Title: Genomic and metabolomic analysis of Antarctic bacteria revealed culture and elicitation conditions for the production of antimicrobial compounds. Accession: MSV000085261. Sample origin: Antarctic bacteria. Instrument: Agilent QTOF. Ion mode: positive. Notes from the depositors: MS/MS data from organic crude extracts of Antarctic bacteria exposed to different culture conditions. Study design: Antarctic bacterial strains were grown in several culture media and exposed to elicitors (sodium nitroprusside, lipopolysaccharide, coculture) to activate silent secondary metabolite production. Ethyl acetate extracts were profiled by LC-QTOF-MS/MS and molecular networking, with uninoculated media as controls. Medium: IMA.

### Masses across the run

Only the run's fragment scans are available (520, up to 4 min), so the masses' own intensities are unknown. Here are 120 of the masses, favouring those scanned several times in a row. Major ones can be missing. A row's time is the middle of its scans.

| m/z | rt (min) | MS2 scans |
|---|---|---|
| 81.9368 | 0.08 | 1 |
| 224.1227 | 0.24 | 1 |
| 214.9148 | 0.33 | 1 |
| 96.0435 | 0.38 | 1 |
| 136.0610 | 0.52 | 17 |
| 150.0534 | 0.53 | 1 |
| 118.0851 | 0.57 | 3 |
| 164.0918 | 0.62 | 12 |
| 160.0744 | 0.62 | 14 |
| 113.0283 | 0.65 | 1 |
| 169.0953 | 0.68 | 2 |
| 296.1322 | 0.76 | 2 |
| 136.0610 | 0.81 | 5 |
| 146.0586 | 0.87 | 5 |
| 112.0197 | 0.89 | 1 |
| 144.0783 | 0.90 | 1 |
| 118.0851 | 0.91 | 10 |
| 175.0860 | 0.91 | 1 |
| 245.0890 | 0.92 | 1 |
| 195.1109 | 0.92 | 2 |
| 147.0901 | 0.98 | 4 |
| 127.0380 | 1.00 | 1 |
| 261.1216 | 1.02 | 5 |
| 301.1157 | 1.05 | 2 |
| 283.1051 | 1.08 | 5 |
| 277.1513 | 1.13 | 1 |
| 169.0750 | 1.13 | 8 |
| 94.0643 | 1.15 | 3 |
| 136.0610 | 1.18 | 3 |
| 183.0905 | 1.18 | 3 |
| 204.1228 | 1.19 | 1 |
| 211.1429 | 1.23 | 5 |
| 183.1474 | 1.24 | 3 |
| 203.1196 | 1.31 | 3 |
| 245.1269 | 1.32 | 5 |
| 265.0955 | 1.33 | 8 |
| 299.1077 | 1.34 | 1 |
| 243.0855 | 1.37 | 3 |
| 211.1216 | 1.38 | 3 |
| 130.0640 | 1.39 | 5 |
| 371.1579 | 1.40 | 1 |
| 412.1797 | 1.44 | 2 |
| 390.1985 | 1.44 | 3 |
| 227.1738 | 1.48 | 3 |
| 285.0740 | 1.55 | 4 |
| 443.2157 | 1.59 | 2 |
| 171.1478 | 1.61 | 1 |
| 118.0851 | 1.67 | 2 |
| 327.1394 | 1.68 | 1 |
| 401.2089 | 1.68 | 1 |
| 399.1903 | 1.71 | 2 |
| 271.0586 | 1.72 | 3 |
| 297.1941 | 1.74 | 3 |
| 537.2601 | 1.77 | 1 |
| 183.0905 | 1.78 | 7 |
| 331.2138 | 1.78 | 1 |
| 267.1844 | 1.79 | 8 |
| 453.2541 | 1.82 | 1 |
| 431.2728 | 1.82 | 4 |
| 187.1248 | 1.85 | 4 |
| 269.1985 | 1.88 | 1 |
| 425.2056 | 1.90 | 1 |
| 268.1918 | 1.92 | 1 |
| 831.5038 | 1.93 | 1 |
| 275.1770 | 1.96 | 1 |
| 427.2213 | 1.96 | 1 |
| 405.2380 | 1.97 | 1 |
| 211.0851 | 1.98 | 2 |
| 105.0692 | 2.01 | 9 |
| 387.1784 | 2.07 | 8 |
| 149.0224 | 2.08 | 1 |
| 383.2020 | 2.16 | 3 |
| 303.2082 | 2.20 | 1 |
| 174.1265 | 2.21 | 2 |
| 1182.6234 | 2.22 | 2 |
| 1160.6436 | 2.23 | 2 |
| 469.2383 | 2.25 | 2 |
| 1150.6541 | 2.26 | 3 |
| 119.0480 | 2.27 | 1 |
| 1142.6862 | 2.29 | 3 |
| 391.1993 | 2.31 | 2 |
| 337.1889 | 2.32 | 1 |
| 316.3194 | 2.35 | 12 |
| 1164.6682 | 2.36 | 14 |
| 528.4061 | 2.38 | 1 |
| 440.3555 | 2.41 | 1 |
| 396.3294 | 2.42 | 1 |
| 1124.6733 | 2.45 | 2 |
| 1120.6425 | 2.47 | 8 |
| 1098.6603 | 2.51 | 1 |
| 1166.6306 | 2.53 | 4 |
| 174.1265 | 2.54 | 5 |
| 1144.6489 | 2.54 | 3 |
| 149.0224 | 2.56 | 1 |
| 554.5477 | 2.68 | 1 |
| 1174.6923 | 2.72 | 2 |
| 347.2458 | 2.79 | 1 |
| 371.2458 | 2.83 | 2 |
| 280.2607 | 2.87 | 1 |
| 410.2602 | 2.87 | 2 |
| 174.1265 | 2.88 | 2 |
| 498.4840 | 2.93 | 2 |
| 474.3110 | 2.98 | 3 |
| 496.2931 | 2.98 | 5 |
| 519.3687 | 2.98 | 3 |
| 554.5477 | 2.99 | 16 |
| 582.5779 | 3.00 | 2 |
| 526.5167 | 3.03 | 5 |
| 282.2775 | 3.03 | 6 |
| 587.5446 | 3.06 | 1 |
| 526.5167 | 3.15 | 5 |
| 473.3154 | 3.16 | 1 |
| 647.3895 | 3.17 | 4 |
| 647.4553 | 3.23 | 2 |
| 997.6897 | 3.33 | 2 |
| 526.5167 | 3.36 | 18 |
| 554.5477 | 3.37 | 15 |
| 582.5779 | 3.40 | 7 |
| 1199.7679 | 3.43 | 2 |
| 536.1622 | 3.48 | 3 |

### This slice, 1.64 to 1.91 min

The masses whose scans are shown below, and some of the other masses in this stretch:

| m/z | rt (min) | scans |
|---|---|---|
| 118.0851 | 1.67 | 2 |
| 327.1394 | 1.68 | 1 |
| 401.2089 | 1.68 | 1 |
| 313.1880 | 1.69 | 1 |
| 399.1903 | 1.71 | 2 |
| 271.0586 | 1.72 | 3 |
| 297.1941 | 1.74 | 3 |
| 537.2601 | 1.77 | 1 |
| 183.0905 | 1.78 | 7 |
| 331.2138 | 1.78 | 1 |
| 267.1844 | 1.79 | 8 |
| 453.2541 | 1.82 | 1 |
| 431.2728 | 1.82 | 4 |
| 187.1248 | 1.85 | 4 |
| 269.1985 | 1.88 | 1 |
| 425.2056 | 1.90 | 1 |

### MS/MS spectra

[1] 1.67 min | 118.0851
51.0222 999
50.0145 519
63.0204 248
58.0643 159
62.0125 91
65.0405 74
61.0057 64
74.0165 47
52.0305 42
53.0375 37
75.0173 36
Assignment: Ion formula probably C5H12NO2+. Confidence 0.67. Likely class: Carboxylic acids and derivatives.
Annotated peaks: 58.0643: C3H8N+ loss of C2H4O2 | 51.0222: C4H3+

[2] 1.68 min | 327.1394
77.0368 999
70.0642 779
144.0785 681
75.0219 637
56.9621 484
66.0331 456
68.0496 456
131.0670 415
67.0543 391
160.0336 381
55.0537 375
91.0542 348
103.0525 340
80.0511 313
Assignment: By mass alone: 91.0542 C7H7+, 70.0642 C4H8N+, 68.0496 C4H6N+, 67.0543 C5H7+, 55.0537 C4H7+. Commonly read as 91.0542 (benzyl or tropylium), 70.0642 (proline immonium), though other structures fit. No formula scored well. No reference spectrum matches.

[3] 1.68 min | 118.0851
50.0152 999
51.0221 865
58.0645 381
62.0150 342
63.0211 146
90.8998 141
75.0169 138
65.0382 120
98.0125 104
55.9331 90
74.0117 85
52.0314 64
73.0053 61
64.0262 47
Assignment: Ion formula probably C5H12NO2+. Confidence 0.67.
Annotated peaks: 65.0382: C5H5+ loss of 2 H2O + NH3 | 58.0645: C3H8N+ loss of C2H4O2 | 51.0221: C4H3+

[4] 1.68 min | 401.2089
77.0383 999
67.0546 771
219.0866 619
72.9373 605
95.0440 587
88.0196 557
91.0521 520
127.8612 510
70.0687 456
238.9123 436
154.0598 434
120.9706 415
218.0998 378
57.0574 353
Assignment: By mass alone: 67.0546 C5H7+. No formula scored well. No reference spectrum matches.

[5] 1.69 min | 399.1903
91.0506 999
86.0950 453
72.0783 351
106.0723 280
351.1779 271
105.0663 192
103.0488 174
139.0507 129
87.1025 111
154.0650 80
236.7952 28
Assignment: By mass alone: 103.0488 C3H7N2O2+, 86.0950 C5H12N+. Commonly read as 86.0950 (leucine or isoleucine immonium), though other structures fit. No formula scored well. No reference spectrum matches.

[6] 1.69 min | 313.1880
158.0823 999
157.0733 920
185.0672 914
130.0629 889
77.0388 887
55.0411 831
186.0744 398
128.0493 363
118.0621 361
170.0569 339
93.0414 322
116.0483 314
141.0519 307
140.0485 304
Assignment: Ion formula probably C19H25N2O2+. Some main peaks are unassigned, so the spectrum may be mixed.

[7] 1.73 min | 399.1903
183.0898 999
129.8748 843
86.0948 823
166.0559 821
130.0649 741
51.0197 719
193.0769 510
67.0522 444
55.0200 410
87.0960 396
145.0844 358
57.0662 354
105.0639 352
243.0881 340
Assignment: By mass alone: 130.0649 C9H8N+, 105.0639 C3H9N2O2+, 86.0948 C5H12N+. Commonly read as 130.0649 (indole methylene), 86.0948 (leucine or isoleucine immonium), though other structures fit. No formula scored well. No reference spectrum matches.

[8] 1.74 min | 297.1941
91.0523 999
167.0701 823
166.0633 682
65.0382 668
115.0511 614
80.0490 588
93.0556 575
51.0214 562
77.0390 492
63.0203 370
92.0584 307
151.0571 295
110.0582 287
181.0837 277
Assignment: Ion formula C19H25N2O+; adduct and structure open. A better scan would help confirm this. Some main peaks are unassigned, so the spectrum may be mixed.

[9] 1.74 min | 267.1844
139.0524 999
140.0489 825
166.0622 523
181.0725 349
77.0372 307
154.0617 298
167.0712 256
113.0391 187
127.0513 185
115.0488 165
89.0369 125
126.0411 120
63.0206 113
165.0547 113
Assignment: Probably not a sample metabolite as such: calcium adduct ion, CaC14H29NO+. Confidence 0.55.

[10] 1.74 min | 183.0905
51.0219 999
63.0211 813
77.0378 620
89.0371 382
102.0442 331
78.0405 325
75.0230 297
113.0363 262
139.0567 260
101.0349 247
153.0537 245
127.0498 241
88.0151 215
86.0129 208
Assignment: Ion formula C12H11N2+; adduct and structure open. A better scan would help confirm this.

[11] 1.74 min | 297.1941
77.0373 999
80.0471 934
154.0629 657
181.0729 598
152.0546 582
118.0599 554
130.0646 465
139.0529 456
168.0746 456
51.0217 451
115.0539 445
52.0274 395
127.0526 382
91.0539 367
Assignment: Ion formula C19H25N2O+; adduct and structure open. A better scan would help confirm this. Some main peaks are unassigned, so the spectrum may be mixed.

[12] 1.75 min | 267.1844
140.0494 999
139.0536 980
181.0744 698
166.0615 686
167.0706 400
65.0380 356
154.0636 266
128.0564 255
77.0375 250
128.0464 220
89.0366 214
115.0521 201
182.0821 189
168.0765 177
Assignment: Probably not a sample metabolite as such: calcium adduct ion, CaC14H29NO+. Confidence 0.55.

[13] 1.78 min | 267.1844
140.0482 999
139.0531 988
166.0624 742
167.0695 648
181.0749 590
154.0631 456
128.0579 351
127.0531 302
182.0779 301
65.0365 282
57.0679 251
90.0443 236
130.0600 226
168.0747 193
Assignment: Probably not a sample metabolite as such: calcium adduct ion, CaC14H29NO+. Confidence 0.55.

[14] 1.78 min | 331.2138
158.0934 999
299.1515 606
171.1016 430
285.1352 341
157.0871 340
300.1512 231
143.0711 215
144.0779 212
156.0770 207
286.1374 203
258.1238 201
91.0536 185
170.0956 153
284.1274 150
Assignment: Ion formula probably C23H27N2+. A better scan would help confirm this. Some main peaks are unassigned, so the spectrum may be mixed.

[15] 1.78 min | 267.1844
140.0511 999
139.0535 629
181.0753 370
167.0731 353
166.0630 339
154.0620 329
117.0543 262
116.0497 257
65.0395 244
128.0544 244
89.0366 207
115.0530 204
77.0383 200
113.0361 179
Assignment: Probably not a sample metabolite as such: calcium adduct ion, CaC14H29NO+. Confidence 0.55.

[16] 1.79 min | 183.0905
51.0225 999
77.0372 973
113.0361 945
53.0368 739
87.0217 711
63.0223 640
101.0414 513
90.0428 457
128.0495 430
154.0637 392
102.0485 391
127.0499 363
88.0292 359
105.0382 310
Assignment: Ion C12H11N2+, likely [M+H]+ of C12H10N2; structure open. A better scan would help confirm this. Confidence 0.92.
Annotated peaks: 154.0637: C11H8N+ loss of CH3N | 128.0495: C9H6N+ loss of C3H5N | 77.0372: C6H5+ | 63.0223: C5H3+ | 53.0368: C4H5+ | 51.0225: C4H3+
Chance of each structure for C12H10N2 [M+H]+: 5,10-dihydrophenazine, c1ccc2c(c1)Nc1ccccc1N2 0.07 | 9H-carbazol-3-amine, Nc1ccc2[nH]c3ccccc3c2c1 0.05 | something else 0.88

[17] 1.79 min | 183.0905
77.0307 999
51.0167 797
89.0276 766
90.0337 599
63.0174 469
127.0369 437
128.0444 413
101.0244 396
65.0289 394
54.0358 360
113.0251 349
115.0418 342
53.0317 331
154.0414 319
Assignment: By mass alone: 90.0337 C6H4N+. No formula scored well. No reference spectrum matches.

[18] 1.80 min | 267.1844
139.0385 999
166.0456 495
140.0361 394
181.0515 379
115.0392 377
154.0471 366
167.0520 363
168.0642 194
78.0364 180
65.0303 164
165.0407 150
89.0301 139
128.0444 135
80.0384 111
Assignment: Ion formula probably C18H23N2+. A better scan would help confirm this. Some main peaks are unassigned, so the spectrum may be mixed.

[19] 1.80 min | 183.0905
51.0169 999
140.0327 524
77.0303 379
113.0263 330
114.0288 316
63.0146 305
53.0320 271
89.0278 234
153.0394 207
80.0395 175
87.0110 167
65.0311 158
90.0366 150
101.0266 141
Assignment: Ion formula C12H11N2+; adduct and structure open. A better scan would help confirm this. Some main peaks are unassigned, so the spectrum may be mixed.

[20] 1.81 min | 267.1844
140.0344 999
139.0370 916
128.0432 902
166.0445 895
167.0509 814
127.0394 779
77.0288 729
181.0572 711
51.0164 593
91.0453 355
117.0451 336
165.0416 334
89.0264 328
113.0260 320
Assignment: Ion formula probably C18H23N2+. A better scan would help confirm this. Some main peaks are unassigned, so the spectrum may be mixed.

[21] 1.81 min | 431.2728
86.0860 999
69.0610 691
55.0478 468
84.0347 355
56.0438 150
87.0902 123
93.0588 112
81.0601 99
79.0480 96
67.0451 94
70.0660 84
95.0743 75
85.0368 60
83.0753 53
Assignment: Ion formula C21H39N2O7+; adduct and structure open. A better scan would help confirm this. Some main peaks are unassigned, so the spectrum may be mixed.

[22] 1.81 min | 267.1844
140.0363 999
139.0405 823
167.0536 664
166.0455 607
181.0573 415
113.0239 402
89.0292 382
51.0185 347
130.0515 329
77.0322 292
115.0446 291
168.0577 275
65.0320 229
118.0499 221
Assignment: Ion formula probably C18H23N2+. A better scan would help confirm this. Some main peaks are unassigned, so the spectrum may be mixed.

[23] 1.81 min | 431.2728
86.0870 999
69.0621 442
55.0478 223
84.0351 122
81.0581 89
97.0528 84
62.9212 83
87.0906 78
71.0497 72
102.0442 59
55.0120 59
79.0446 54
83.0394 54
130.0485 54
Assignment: Ion formula C21H39N2O7+; adduct and structure open. A better scan would help confirm this. Some main peaks are unassigned, so the spectrum may be mixed.

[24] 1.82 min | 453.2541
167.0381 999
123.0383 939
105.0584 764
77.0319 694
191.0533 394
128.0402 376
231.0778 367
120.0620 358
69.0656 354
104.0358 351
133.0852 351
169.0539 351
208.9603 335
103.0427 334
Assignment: Ion formula C21H38N2NaO7+; adduct and structure open. Another ion of the same compound would help confirm this.

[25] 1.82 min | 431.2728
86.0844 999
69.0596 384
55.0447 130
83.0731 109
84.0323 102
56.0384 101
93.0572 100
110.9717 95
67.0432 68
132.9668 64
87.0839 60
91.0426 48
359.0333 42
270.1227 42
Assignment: Ion C21H39N2O7+, likely [M+H]+ of C21H38N2O7; structure open. A better scan would help confirm this. Confidence 0.90.
Chance of each structure for C21H38N2O7 [M+H]+: CCCCCCCC(O)CC(=O)NC(CC(C)C)C(=O)NC(CCC(=O)O)C(=O)O (in silico) 0.08 | CCCCCCCC(O)CC(=O)CC(C)CC(N)C(=O)NC(CCC(=O)O)C(=O)O 0.04 | something else 0.88

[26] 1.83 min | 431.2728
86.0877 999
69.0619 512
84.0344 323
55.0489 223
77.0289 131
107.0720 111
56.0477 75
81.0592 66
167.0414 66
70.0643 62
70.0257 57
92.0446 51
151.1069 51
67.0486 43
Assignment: Ion formula C21H39N2O7+; adduct and structure open. A better scan would help confirm this. Some main peaks are unassigned, so the spectrum may be mixed.

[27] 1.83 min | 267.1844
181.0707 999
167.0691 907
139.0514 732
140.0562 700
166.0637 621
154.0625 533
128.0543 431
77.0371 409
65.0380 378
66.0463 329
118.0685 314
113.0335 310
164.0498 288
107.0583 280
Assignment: Probably not a sample metabolite as such: calcium adduct ion, CaC14H29NO+. Confidence 0.55.

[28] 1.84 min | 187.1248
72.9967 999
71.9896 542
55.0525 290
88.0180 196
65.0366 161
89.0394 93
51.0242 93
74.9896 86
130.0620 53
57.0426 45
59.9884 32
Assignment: Ion C9H19N2S+, likely [M+H]+ of C9H18N2S; structure open. Confidence 0.90.
Annotated peaks: 89.0394: C7H5+ | 71.9896: C2H2NS+ | 55.0525: C4H7+ | 51.0242: C4H3+

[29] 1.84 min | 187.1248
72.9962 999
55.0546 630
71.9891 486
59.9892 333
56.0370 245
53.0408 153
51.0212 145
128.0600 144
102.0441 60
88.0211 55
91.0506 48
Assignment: Ion C9H19N2S+, likely [M+H]+ of C9H18N2S; structure open. A better scan would help confirm this. Confidence 0.85.
Annotated peaks: 88.0211: C3H6NS+ loss of C6H13N | 71.9891: C2H2NS+ | 59.9892: CH2NS+ | 55.0546: C4H7+ | 51.0212: C4H3+

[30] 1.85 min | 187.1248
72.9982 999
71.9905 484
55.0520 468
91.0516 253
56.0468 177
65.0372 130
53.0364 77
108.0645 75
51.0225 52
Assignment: Ion C9H19N2S+, likely [M+H]+ of C9H18N2S; structure open. A better scan would help confirm this. Confidence 0.85.
Annotated peaks: 71.9905: C2H2NS+ | 65.0372: C5H5+ | 51.0225: C4H3+

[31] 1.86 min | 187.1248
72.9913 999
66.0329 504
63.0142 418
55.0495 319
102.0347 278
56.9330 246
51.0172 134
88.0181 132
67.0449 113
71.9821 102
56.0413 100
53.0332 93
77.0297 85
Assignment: Ion formula probably C9H19N2S+. A better scan would help confirm this. Some main peaks are unassigned, so the spectrum may be mixed.

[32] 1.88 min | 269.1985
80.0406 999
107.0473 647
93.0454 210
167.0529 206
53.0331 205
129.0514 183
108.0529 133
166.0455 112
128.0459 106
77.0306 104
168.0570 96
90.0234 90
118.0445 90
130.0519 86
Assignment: Ion formula C18H25N2+; adduct and structure open. A better scan would help confirm this. Some main peaks are unassigned, so the spectrum may be mixed.

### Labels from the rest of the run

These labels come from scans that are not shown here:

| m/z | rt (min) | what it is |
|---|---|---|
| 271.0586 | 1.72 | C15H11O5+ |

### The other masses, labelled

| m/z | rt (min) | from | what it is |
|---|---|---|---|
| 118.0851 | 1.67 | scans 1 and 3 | tentatively C5H12NO2+ |
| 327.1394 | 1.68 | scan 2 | unknown |
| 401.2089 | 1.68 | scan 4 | unknown |
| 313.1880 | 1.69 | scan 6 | tentatively C19H25N2O2+ (the spectrum may be mixed) |
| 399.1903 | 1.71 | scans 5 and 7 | unknown |
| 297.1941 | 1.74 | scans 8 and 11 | probably C19H25N2O+ (the spectrum may be mixed) |
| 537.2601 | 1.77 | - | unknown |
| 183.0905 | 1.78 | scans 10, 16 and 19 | probably C12H10N2 [M+H]+ |
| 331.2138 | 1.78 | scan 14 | tentatively C23H27N2+ (the spectrum may be mixed) |
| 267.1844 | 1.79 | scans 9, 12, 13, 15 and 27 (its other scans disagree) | probably a calcium adduct ion |
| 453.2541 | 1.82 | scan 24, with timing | probably [M+Na]+ of the molecule that gives 431.2728 (C21H38N2O7) |
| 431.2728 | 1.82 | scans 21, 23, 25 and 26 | probably C21H38N2O7 [M+H]+ |
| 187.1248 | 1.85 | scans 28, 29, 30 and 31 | probably C9H18N2S [M+H]+ |
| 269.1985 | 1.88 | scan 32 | probably C18H25N2+ (the spectrum may be mixed) |
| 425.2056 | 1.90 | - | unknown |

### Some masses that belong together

- At 1.82 min, 2 masses probably come from one molecule, C21H38N2O7: 431.2728 [M+H]+ and 453.2541 [M+Na]+.